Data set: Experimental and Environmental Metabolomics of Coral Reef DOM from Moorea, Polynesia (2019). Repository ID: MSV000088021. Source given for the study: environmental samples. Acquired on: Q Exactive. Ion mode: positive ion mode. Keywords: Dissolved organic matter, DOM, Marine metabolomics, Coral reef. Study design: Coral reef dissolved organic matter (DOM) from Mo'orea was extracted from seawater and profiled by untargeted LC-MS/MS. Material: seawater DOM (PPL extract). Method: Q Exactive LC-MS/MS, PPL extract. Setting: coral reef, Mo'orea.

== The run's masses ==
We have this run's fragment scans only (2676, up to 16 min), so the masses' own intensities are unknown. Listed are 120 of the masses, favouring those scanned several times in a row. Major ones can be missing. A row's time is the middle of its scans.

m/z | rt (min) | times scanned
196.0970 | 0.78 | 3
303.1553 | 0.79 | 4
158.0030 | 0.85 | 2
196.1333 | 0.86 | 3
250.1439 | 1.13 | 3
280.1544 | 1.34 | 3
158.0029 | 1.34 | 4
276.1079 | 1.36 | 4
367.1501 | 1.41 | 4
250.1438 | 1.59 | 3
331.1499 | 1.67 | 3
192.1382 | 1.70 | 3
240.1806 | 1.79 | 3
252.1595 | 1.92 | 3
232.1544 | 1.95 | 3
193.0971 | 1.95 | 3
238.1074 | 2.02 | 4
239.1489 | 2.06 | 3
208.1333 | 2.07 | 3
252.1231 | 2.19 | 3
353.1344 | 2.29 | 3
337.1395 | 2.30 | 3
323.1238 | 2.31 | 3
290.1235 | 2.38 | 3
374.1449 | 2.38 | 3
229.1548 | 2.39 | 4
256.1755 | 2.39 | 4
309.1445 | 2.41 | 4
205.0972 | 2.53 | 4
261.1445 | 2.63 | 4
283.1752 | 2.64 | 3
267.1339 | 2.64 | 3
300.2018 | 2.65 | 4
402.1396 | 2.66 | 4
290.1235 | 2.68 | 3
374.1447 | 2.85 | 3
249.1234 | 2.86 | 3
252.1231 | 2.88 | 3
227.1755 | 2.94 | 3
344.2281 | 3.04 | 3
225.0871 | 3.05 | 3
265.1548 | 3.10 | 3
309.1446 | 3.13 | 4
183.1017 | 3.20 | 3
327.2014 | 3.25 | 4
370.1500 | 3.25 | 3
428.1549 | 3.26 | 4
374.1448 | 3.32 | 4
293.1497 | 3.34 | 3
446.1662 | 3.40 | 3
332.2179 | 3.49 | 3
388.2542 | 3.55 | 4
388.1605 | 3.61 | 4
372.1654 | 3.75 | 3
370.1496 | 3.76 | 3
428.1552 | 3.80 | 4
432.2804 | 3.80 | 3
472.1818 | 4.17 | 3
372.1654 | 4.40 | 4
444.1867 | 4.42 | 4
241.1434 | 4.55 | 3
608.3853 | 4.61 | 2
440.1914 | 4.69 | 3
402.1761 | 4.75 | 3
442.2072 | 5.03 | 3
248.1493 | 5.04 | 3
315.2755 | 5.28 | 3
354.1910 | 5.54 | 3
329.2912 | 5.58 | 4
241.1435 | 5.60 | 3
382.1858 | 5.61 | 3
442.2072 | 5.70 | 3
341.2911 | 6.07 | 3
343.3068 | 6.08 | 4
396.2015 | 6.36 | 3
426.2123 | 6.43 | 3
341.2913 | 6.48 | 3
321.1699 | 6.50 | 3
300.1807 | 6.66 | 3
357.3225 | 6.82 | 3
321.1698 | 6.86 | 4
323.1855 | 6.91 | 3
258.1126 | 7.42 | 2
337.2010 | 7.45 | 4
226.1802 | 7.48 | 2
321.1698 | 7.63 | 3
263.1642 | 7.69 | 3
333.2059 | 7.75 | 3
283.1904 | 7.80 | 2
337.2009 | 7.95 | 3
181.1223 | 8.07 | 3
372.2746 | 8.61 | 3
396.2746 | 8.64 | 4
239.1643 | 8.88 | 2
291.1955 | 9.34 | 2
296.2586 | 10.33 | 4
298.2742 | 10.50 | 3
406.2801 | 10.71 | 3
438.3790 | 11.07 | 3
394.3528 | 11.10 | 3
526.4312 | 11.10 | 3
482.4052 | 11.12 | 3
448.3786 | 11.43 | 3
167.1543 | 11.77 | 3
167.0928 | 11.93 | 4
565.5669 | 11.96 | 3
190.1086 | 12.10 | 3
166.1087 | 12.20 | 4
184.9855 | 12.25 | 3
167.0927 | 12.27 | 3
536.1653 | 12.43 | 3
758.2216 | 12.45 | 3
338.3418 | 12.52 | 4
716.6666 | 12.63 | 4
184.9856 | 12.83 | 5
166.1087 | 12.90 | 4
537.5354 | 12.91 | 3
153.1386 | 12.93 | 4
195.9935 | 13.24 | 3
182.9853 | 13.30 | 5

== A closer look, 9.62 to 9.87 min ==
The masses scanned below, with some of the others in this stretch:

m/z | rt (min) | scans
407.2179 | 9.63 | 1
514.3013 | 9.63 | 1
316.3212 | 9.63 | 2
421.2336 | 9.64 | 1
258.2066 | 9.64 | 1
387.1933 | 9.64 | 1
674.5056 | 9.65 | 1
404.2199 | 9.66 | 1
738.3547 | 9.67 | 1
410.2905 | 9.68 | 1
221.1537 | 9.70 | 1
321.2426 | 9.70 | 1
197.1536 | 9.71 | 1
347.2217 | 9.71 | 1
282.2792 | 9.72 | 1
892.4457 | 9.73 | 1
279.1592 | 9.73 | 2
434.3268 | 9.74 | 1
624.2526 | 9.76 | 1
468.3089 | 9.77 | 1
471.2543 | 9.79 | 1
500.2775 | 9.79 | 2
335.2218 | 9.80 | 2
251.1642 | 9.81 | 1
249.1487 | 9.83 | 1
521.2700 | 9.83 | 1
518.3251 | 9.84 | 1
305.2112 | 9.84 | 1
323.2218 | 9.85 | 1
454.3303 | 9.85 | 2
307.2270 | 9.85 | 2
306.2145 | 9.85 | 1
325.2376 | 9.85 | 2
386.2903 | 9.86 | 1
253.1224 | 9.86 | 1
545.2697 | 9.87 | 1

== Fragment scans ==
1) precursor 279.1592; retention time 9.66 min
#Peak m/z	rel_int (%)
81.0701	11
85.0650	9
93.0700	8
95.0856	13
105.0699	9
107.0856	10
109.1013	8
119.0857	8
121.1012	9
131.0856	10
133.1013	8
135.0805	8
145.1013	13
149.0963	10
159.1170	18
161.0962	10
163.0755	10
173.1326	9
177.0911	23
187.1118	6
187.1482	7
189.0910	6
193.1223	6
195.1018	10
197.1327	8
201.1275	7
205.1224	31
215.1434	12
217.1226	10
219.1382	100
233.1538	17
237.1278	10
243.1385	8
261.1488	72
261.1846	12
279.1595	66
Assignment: C16H23O4+; most likely C16H22O4 as [M+H]+. No structure assigned. Estimated probability 0.88.
Peak assignments: 279.1595 C16H23O4+ precursor; 261.1488 C16H21O3+ (H2O lost); 243.1385 C16H19O2+ (2 H2O lost); 233.1538 C15H21O2+ (CH2O2 lost); 219.1382 C14H19O2+ (C2H4O2 lost); 217.1226 C14H17O2+ (C2H6O2 lost); 215.1434 C15H19O+ (CH2O2 + H2O lost); 205.1224 C13H17O2+ (C3H6O2 lost); 201.1275 C14H17O+ (C2H6O3 lost); 197.1327 C15H17+; 195.1018 C11H15O3+ (C5H8O lost); 193.1223 C12H17O2+ (C4H6O2 lost); 189.0910 C12H13O2+ (C4H10O2 lost); 187.1482 C14H19+ (C2H4O4 lost); 187.1118 C13H15O+ (C3H8O3 lost); 177.0911 C11H13O2+; 173.1326 C13H17+; 163.0755 C10H11O2+; 161.0962 C11H13O+; 159.1170 C12H15+; 149.0963 C10H13O+; 145.1013 C11H13+; 135.0805 C9H11O+; 133.1013 C10H13+; 131.0856 C10H11+; 121.1012 C9H13+; 119.0857 C9H11+; 109.1013 C8H13+; 107.0856 C8H11+; 105.0699 C8H9+; 95.0856 C7H11+; 93.0700 C7H9+; 85.0650 C5H9O+; 81.0701 C6H9+

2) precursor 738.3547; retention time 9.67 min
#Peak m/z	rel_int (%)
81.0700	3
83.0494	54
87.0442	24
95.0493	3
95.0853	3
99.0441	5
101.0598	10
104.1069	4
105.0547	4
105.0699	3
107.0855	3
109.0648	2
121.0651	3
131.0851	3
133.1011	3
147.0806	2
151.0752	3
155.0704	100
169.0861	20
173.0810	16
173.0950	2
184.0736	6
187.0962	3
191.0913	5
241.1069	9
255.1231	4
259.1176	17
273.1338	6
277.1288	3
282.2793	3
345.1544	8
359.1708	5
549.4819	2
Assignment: C33H56NO17+; most likely C33H52O17 as [M+NH4]+. No structure assigned. Estimated probability 0.97. Likely class: Carboxylic acids and derivatives.
Peak assignments: 359.1708 C17H27O8+; 345.1544 C16H25O8+; 273.1338 C13H21O6+; 259.1176 C12H19O6+; 255.1231 C13H19O5+; 241.1069 C12H17O5+; 191.0913 C8H15O5+; 173.0810 C8H13O4+; 169.0861 C9H13O3+; 155.0704 C8H11O3+; 105.0547 C4H9O3+; 101.0598 C5H9O2+; 99.0441 C5H7O2+; 87.0442 C4H7O2+; 83.0494 C5H7O+

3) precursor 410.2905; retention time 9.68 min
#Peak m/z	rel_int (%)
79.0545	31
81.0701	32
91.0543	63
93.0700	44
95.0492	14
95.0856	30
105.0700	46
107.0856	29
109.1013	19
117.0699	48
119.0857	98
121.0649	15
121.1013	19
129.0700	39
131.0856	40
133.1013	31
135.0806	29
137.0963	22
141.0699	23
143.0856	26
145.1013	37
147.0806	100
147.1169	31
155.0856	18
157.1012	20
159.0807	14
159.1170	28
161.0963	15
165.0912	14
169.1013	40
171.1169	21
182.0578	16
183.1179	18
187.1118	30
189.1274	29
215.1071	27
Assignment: Composition C23H40NO5+; not identified further. Estimated probability 1.00.
Peak assignments: 215.1071 C14H15O2+; 189.1274 C13H17O+; 187.1118 C13H15O+; 183.1179 C14H15+; 182.0578 C9H10O4+•; 171.1169 C13H15+; 169.1013 C13H13+; 165.0912 C10H13O2+; 161.0963 C11H13O+; 159.1170 C12H15+; 159.0807 C11H11O+; 157.1012 C12H13+; 155.0856 C12H11+; 147.1169 C11H15+; 147.0806 C10H11O+; 145.1013 C11H13+; 143.0856 C11H11+; 141.0699 C11H9+; 137.0963 C9H13O+; 135.0806 C9H11O+; 133.1013 C10H13+; 131.0856 C10H11+; 129.0700 C10H9+; 121.1013 C9H13+; 121.0649 C8H9O+; 119.0857 C9H11+; 117.0699 C9H9+; 109.1013 C8H13+; 107.0856 C8H11+; 105.0700 C8H9+; 95.0856 C7H11+; 95.0492 C6H7O+; 93.0700 C7H9+; 91.0543 C7H7+; 81.0701 C6H9+; 79.0545 C6H7+

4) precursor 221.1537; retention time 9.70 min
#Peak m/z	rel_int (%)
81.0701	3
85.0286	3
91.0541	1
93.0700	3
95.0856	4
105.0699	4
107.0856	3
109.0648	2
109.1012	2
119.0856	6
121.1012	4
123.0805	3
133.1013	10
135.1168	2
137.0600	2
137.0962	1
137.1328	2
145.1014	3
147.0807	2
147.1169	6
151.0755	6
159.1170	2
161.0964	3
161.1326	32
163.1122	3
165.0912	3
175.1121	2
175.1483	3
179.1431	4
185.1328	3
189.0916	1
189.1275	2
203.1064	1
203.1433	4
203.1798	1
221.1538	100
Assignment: Composition C14H21O2+; not identified further. Estimated probability 1.00.
Peak assignments: 221.1538 C14H21O2+ precursor; 203.1433 C14H19O+ (H2O lost); 189.1275 C13H17O+ (CH4O lost); 185.1328 C14H17+ (2 H2O lost); 179.1431 C12H19O+ (C2H2O lost); 175.1483 C13H19+ (CH2O2 lost); 175.1121 C12H15O+ (C2H6O lost); 165.0912 C10H13O2+ (C4H8 lost); 163.1122 C11H15O+ (C3H6O lost); 161.1326 C12H17+ (C2H4O2 lost); 161.0964 C11H13O+ (C3H8O lost); 159.1170 C12H15+ (C2H6O2 lost); 151.0755 C9H11O2+ (C5H10 lost); 147.1169 C11H15+ (C3H6O2 lost); 147.0807 C10H11O+ (C4H10O lost); 145.1014 C11H13+ (C3H8O2 lost); 137.1328 C10H17+ (C4H4O2 lost); 137.0962 C9H13O+ (C5H8O lost); 137.0600 C8H9O2+ (C6H12 lost); 135.1168 C10H15+ (C4H6O2 lost); 133.1013 C10H13+ (C4H8O2 lost); 123.0805 C8H11O+ (C6H10O lost); 121.1012 C9H13+; 119.0856 C9H11+; 109.1012 C8H13+; 109.0648 C7H9O+; 107.0856 C8H11+; 105.0699 C8H9+; 95.0856 C7H11+; 93.0700 C7H9+; 91.0541 C7H7+; 85.0286 C4H5O2+; 81.0701 C6H9+

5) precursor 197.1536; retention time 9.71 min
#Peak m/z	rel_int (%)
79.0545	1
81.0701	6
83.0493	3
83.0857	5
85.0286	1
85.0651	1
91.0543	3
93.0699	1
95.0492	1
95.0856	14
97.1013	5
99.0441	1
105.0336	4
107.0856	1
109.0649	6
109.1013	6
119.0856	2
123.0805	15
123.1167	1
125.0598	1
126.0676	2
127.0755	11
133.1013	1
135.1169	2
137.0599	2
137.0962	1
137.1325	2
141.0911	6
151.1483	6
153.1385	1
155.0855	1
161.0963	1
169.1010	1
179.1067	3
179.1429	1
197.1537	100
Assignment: Composition C12H21O2+; not identified further. Estimated probability 1.00.
Peak assignments: 197.1537 C12H21O2+ precursor; 179.1429 C12H19O+ (H2O lost); 151.1483 C11H19+ (CH2O2 lost); 141.0911 C8H13O2+ (C4H8 lost); 137.1325 C10H17+ (C2H4O2 lost); 137.0962 C9H13O+ (C3H8O lost); 135.1169 C10H15+ (C2H6O2 lost); 133.1013 C10H13+; 127.0755 C7H11O2+ (C5H10 lost); 125.0598 C7H9O2+ (C5H12 lost); 123.1167 C9H15+ (C3H6O2 lost); 123.0805 C8H11O+ (C4H10O lost); 119.0856 C9H11+; 109.1013 C8H13+ (C4H8O2 lost); 109.0649 C7H9O+ (C5H12O lost); 107.0856 C8H11+ (C4H10O2 lost); 99.0441 C5H7O2+ (C7H14 lost); 97.1013 C7H13+; 95.0856 C7H11+; 95.0492 C6H7O+; 93.0699 C7H9+; 91.0543 C7H7+; 85.0651 C5H9O+; 85.0286 C4H5O2+; 83.0857 C6H11+; 83.0493 C5H7O+; 81.0701 C6H9+; 79.0545 C6H7+

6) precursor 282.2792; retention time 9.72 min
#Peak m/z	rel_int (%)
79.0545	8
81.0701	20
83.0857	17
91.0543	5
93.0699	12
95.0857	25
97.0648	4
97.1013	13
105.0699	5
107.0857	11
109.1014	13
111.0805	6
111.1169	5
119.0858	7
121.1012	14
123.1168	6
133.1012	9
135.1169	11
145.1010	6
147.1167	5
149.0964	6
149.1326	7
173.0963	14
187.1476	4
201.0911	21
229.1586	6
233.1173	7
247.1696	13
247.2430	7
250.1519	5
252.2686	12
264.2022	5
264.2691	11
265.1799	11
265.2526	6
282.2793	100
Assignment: Composition C18H36NO+; not identified further. Estimated probability 0.97.
Peak assignments: 282.2793 C18H36NO+ precursor; 265.2526 C18H33O+ (NH3 lost); 264.2691 C18H34N+ (H2O lost); 252.2686 C17H34N+ (CH2O lost); 247.2430 C18H31+ (H2O + NH3 lost); 149.1326 C11H17+; 147.1167 C11H15+; 135.1169 C10H15+; 133.1012 C10H13+; 123.1168 C9H15+; 121.1012 C9H13+; 119.0858 C9H11+; 111.1169 C8H15+; 111.0805 C7H11O+; 109.1014 C8H13+; 107.0857 C8H11+; 105.0699 C8H9+; 97.1013 C7H13+; 97.0648 C6H9O+; 95.0857 C7H11+; 93.0699 C7H9+; 91.0543 C7H7+; 83.0857 C6H11+; 81.0701 C6H9+; 79.0545 C6H7+

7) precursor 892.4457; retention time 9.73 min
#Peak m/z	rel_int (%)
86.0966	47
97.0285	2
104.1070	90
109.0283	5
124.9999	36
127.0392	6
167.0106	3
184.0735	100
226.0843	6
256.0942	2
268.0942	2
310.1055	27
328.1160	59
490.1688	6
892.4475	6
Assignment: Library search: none. No formula scored well. Small ions: 127.0392 C6H7O3+, 109.0283 C6H5O2+, 104.1070 C5H14NO+, 86.0966 C5H12N+.

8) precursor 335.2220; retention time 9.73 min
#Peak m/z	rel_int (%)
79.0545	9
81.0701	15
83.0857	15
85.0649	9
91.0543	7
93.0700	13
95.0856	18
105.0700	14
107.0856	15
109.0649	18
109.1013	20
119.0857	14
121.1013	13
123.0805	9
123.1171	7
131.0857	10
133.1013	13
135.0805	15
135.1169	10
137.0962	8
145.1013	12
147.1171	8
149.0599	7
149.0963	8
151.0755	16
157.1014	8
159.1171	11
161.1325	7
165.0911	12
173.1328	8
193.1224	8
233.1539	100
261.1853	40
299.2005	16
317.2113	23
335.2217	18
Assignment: C20H31O4+; most likely C20H30O4 as [M+H]+. No structure assigned. Estimated probability 0.78.
Peak assignments: 335.2217 C20H31O4+ precursor; 317.2113 C20H29O3+ (H2O lost); 299.2005 C20H27O2+ (2 H2O lost); 261.1853 C17H25O2+ (C3H6O2 lost); 233.1539 C15H21O2+; 193.1224 C12H17O2+; 173.1328 C13H17+; 165.0911 C10H13O2+; 161.1325 C12H17+; 159.1171 C12H15+; 157.1014 C12H13+; 151.0755 C9H11O2+; 149.0963 C10H13O+; 149.0599 C9H9O2+; 147.1171 C11H15+; 145.1013 C11H13+; 137.0962 C9H13O+; 135.1169 C10H15+; 135.0805 C9H11O+; 133.1013 C10H13+; 131.0857 C10H11+; 123.1171 C9H15+; 123.0805 C8H11O+; 121.1013 C9H13+; 119.0857 C9H11+; 109.1013 C8H13+; 109.0649 C7H9O+; 107.0856 C8H11+; 105.0700 C8H9+; 95.0856 C7H11+; 93.0700 C7H9+; 91.0543 C7H7+; 85.0649 C5H9O+; 83.0857 C6H11+; 81.0701 C6H9+; 79.0545 C6H7+

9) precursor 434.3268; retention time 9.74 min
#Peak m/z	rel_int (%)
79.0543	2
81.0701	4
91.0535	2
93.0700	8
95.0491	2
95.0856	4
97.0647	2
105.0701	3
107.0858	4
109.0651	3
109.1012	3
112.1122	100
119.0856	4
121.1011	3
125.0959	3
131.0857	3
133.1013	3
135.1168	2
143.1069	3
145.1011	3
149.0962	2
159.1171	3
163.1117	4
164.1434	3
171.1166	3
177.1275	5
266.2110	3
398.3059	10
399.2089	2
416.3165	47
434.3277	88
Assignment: Composition C26H44NO4+; not identified further. Estimated probability 1.00. Likely class: Steroids and steroid derivatives.
Peak assignments: 434.3277 C26H44NO4+ precursor; 416.3165 C26H42NO3+ (H2O lost); 398.3059 C26H40NO2+ (2 H2O lost); 177.1275 C12H17O+; 112.1122 C7H14N+; 95.0856 C7H11+; 93.0700 C7H9+

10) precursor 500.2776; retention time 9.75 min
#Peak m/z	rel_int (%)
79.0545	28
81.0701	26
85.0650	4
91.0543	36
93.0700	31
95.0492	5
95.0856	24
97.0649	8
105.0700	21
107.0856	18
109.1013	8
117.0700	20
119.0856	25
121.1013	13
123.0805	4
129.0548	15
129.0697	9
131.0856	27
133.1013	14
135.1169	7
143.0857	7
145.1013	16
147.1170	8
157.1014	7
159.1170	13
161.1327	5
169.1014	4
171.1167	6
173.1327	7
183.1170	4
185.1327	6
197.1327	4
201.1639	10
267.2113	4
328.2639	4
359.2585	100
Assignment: Level 3: LPE 20:5 | C25H42NO7P | [M+H]+.
Peak assignments: 359.2585 C23H35O3+; 328.2639 C22H34NO+; 267.2113 C20H27+; 201.1639 C15H21+; 197.1327 C15H17+; 185.1327 C14H17+; 183.1170 C14H15+; 173.1327 C13H17+; 171.1167 C13H15+; 169.1014 C13H13+; 161.1327 C12H17+; 159.1170 C12H15+; 157.1014 C12H13+; 147.1170 C11H15+; 145.1013 C11H13+; 143.0857 C11H11+; 135.1169 C10H15+; 133.1013 C10H13+; 131.0856 C10H11+; 129.0697 C10H9+; 129.0548 C6H9O3+; 121.1013 C9H13+; 119.0856 C9H11+; 117.0700 C9H9+; 109.1013 C8H13+; 107.0856 C8H11+; 105.0700 C8H9+; 97.0649 C6H9O+; 95.0856 C7H11+; 95.0492 C6H7O+; 93.0700 C7H9+; 91.0543 C7H7+; 85.0650 C5H9O+; 81.0701 C6H9+; 79.0545 C6H7+

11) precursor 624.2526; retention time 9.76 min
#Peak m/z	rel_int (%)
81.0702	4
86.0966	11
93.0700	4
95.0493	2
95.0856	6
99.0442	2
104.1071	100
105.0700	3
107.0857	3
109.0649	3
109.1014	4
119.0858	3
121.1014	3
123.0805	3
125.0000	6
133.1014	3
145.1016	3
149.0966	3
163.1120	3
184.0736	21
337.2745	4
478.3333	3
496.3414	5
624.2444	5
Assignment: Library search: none. Formula candidates: C30H39N3NaO10+, score 0.15. Small ions: 104.1071 C5H14NO+, 95.0856 C7H11+, 86.0966 C5H12N+.

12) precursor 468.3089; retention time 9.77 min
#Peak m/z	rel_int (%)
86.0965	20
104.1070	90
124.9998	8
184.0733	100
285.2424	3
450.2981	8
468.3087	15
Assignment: [M+H]+ of LPC 14:0, C22H46NO7P (rule-based lipid annotation). Branching and the place of the chain on the backbone are not determined.
Peak assignments: 468.3087 C22H47NO7P+ precursor; 450.2981 C22H45NO6P+ (H2O lost); 184.0733 C5H15NO4P+; 124.9998 C2H6O4P+; 104.1070 C5H14NO+; 86.0965 C5H12N+

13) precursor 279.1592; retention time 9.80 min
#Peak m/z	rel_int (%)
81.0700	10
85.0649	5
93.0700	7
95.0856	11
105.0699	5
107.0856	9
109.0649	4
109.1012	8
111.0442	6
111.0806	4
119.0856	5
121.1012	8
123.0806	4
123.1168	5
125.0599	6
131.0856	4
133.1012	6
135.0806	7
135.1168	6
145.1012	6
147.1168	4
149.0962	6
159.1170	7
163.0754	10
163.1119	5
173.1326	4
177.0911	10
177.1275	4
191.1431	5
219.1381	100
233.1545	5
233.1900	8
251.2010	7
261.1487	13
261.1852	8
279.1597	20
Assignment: Composition C16H23O4+; not identified further. Estimated probability 1.00.
Peak assignments: 279.1597 C16H23O4+ precursor; 261.1487 C16H21O3+ (H2O lost); 233.1545 C15H21O2+ (CH2O2 lost); 219.1381 C14H19O2+ (C2H4O2 lost); 191.1431 C13H19O+ (C3H4O3 lost); 177.1275 C12H17O+; 177.0911 C11H13O2+; 173.1326 C13H17+; 163.1119 C11H15O+; 163.0754 C10H11O2+; 159.1170 C12H15+; 149.0962 C10H13O+; 147.1168 C11H15+; 145.1012 C11H13+; 135.1168 C10H15+; 135.0806 C9H11O+; 133.1012 C10H13+; 131.0856 C10H11+; 125.0599 C7H9O2+; 123.1168 C9H15+; 123.0806 C8H11O+; 121.1012 C9H13+; 119.0856 C9H11+; 111.0806 C7H11O+; 111.0442 C6H7O2+; 109.1012 C8H13+; 109.0649 C7H9O+; 107.0856 C8H11+; 105.0699 C8H9+; 95.0856 C7H11+; 93.0700 C7H9+; 85.0649 C5H9O+; 81.0700 C6H9+

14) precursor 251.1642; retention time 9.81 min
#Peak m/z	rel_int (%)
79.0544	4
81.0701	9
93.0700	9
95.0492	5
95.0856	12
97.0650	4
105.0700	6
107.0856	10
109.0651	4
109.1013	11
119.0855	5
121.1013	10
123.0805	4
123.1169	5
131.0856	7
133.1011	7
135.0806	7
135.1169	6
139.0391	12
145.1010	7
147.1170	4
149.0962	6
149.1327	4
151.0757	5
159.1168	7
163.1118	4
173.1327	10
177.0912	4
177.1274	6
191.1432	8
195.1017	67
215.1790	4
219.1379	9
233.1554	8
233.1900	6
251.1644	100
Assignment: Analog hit: alpha-Cyperone | C=C(C)C1C=C2C(C)C(=O)CCC2(C)CC1 | [M+H]+ | delta +31.9898 | +O2. (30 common, 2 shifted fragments) That gives C15H22O3 ([M+H]+). The formula is firmer than the structure.
Peak assignments: 251.1644 C15H23O3+ precursor; 195.1017 C11H15O3+ (C4H8 lost); 191.1432 C13H19O+ (C2H4O2 lost); 177.1274 C12H17O+ (C3H6O2 lost); 177.0912 C11H13O2+ (C4H10O lost); 173.1327 C13H17+ (C2H6O3 lost); 163.1118 C11H15O+ (C4H8O2 lost); 159.1168 C12H15+ (C3H8O3 lost); 151.0757 C9H11O2+; 149.1327 C11H17+; 149.0962 C10H13O+; 147.1170 C11H15+; 145.1010 C11H13+; 135.1169 C10H15+; 135.0806 C9H11O+; 133.1011 C10H13+; 131.0856 C10H11+; 123.1169 C9H15+; 123.0805 C8H11O+; 121.1013 C9H13+; 119.0855 C9H11+; 109.1013 C8H13+; 109.0651 C7H9O+; 107.0856 C8H11+; 105.0700 C8H9+; 97.0650 C6H9O+; 95.0856 C7H11+; 93.0700 C7H9+; 81.0701 C6H9+; 79.0544 C6H7+

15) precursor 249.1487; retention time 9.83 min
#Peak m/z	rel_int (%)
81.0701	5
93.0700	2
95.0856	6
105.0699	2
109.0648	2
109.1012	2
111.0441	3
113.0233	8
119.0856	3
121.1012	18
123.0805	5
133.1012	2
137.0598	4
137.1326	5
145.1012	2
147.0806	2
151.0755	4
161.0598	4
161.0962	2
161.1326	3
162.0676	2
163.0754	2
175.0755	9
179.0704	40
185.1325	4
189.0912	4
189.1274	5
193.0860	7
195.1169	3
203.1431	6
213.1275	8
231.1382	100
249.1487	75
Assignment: C15H21O3+; most likely C15H20O3 as [M+H]+. No structure assigned. Estimated probability 0.77.
Peak assignments: 249.1487 C15H21O3+ precursor; 231.1382 C15H19O2+ (H2O lost); 213.1275 C15H17O+ (2 H2O lost); 203.1431 C14H19O+ (CH2O2 lost); 193.0860 C11H13O3+ (C4H8 lost); 189.1274 C13H17O+ (C2H4O2 lost); 185.1325 C14H17+ (CH2O2 + H2O lost); 179.0704 C10H11O3+ (C5H10 lost); 175.0755 C11H11O2+ (C4H10O lost); 137.1326 C10H17+; 123.0805 C8H11O+; 121.1012 C9H13+; 113.0233 C5H5O3+; 95.0856 C7H11+; 81.0701 C6H9+

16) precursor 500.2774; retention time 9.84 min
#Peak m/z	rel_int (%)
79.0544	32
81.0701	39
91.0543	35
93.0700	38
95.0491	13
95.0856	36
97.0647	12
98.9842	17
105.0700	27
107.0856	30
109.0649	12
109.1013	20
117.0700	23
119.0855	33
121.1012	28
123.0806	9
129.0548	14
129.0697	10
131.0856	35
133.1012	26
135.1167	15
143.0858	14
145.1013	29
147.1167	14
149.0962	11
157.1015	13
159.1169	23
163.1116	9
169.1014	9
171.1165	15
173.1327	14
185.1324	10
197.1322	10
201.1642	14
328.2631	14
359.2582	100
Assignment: LPE 20:5, C25H42NO7P, [M+H]+; lysophosphatidylethanolamine by its class-specific fragments.
Peak assignments: 359.2582 C23H35O3+; 328.2631 C22H34NO+; 201.1642 C15H21+; 197.1322 C15H17+; 185.1324 C14H17+; 173.1327 C13H17+; 171.1165 C13H15+; 169.1014 C13H13+; 163.1116 C11H15O+; 159.1169 C12H15+; 157.1015 C12H13+; 149.0962 C10H13O+; 147.1167 C11H15+; 145.1013 C11H13+; 143.0858 C11H11+; 135.1167 C10H15+; 133.1012 C10H13+; 131.0856 C10H11+; 129.0697 C10H9+; 129.0548 C6H9O3+; 123.0806 C8H11O+; 121.1012 C9H13+; 119.0855 C9H11+; 117.0700 C9H9+; 109.1013 C8H13+; 109.0649 C7H9O+; 107.0856 C8H11+; 105.0700 C8H9+; 98.9842 H4O4P+; 97.0647 C6H9O+; 95.0856 C7H11+; 95.0491 C6H7O+; 93.0700 C7H9+; 91.0543 C7H7+; 81.0701 C6H9+; 79.0544 C6H7+

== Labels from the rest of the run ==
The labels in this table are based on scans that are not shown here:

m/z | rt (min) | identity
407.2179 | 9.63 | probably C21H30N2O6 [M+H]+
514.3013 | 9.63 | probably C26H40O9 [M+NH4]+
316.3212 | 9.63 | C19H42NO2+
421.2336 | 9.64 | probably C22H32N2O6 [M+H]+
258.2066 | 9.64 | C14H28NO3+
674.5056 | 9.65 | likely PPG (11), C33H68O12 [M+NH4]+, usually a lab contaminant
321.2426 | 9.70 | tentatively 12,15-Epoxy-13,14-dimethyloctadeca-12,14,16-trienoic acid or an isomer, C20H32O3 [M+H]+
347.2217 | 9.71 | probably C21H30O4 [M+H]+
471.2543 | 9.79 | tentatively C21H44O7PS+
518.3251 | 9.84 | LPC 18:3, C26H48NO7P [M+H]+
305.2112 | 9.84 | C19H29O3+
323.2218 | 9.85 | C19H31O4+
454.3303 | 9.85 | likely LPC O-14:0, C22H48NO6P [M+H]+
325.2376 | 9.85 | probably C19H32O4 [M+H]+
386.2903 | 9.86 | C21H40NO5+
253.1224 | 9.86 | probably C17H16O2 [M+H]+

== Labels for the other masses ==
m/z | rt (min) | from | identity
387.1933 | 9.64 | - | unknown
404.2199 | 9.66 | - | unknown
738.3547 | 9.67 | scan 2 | probably C33H52O17 [M+NH4]+
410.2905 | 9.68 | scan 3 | C23H40NO5+
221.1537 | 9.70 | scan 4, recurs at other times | C14H21O2+ (perhaps background, or a peak's tail)
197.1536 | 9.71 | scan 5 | C12H21O2+
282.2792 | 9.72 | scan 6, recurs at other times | C18H36NO+ (perhaps background, or a peak's tail)
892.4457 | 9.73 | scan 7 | unknown
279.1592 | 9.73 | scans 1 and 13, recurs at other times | probably C16H22O4 [M+H]+ (perhaps background, or a peak's tail)
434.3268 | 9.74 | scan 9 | C26H44NO4+
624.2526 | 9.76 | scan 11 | unknown
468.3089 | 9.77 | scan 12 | LPC 14:0, C22H46NO7P [M+H]+
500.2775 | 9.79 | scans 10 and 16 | LPE 20:5, C25H42NO7P [M+H]+
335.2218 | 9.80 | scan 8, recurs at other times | probably C20H30O4 [M+H]+ (perhaps background, or a peak's tail)
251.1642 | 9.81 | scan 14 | probably C15H22O3 [M+H]+
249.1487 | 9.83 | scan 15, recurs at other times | probably C15H20O3 [M+H]+ (perhaps background, or a peak's tail)
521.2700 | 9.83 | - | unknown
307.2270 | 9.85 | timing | probably [M+H-H2O]+ of the molecule that gives 325.2376 (C19H32O4)
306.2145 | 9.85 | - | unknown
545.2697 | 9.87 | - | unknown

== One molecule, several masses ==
- At 9.85 min, 2 masses probably come from one molecule, C19H32O4: 325.2376 [M+H]+ and 307.2270 [M+H-H2O]+.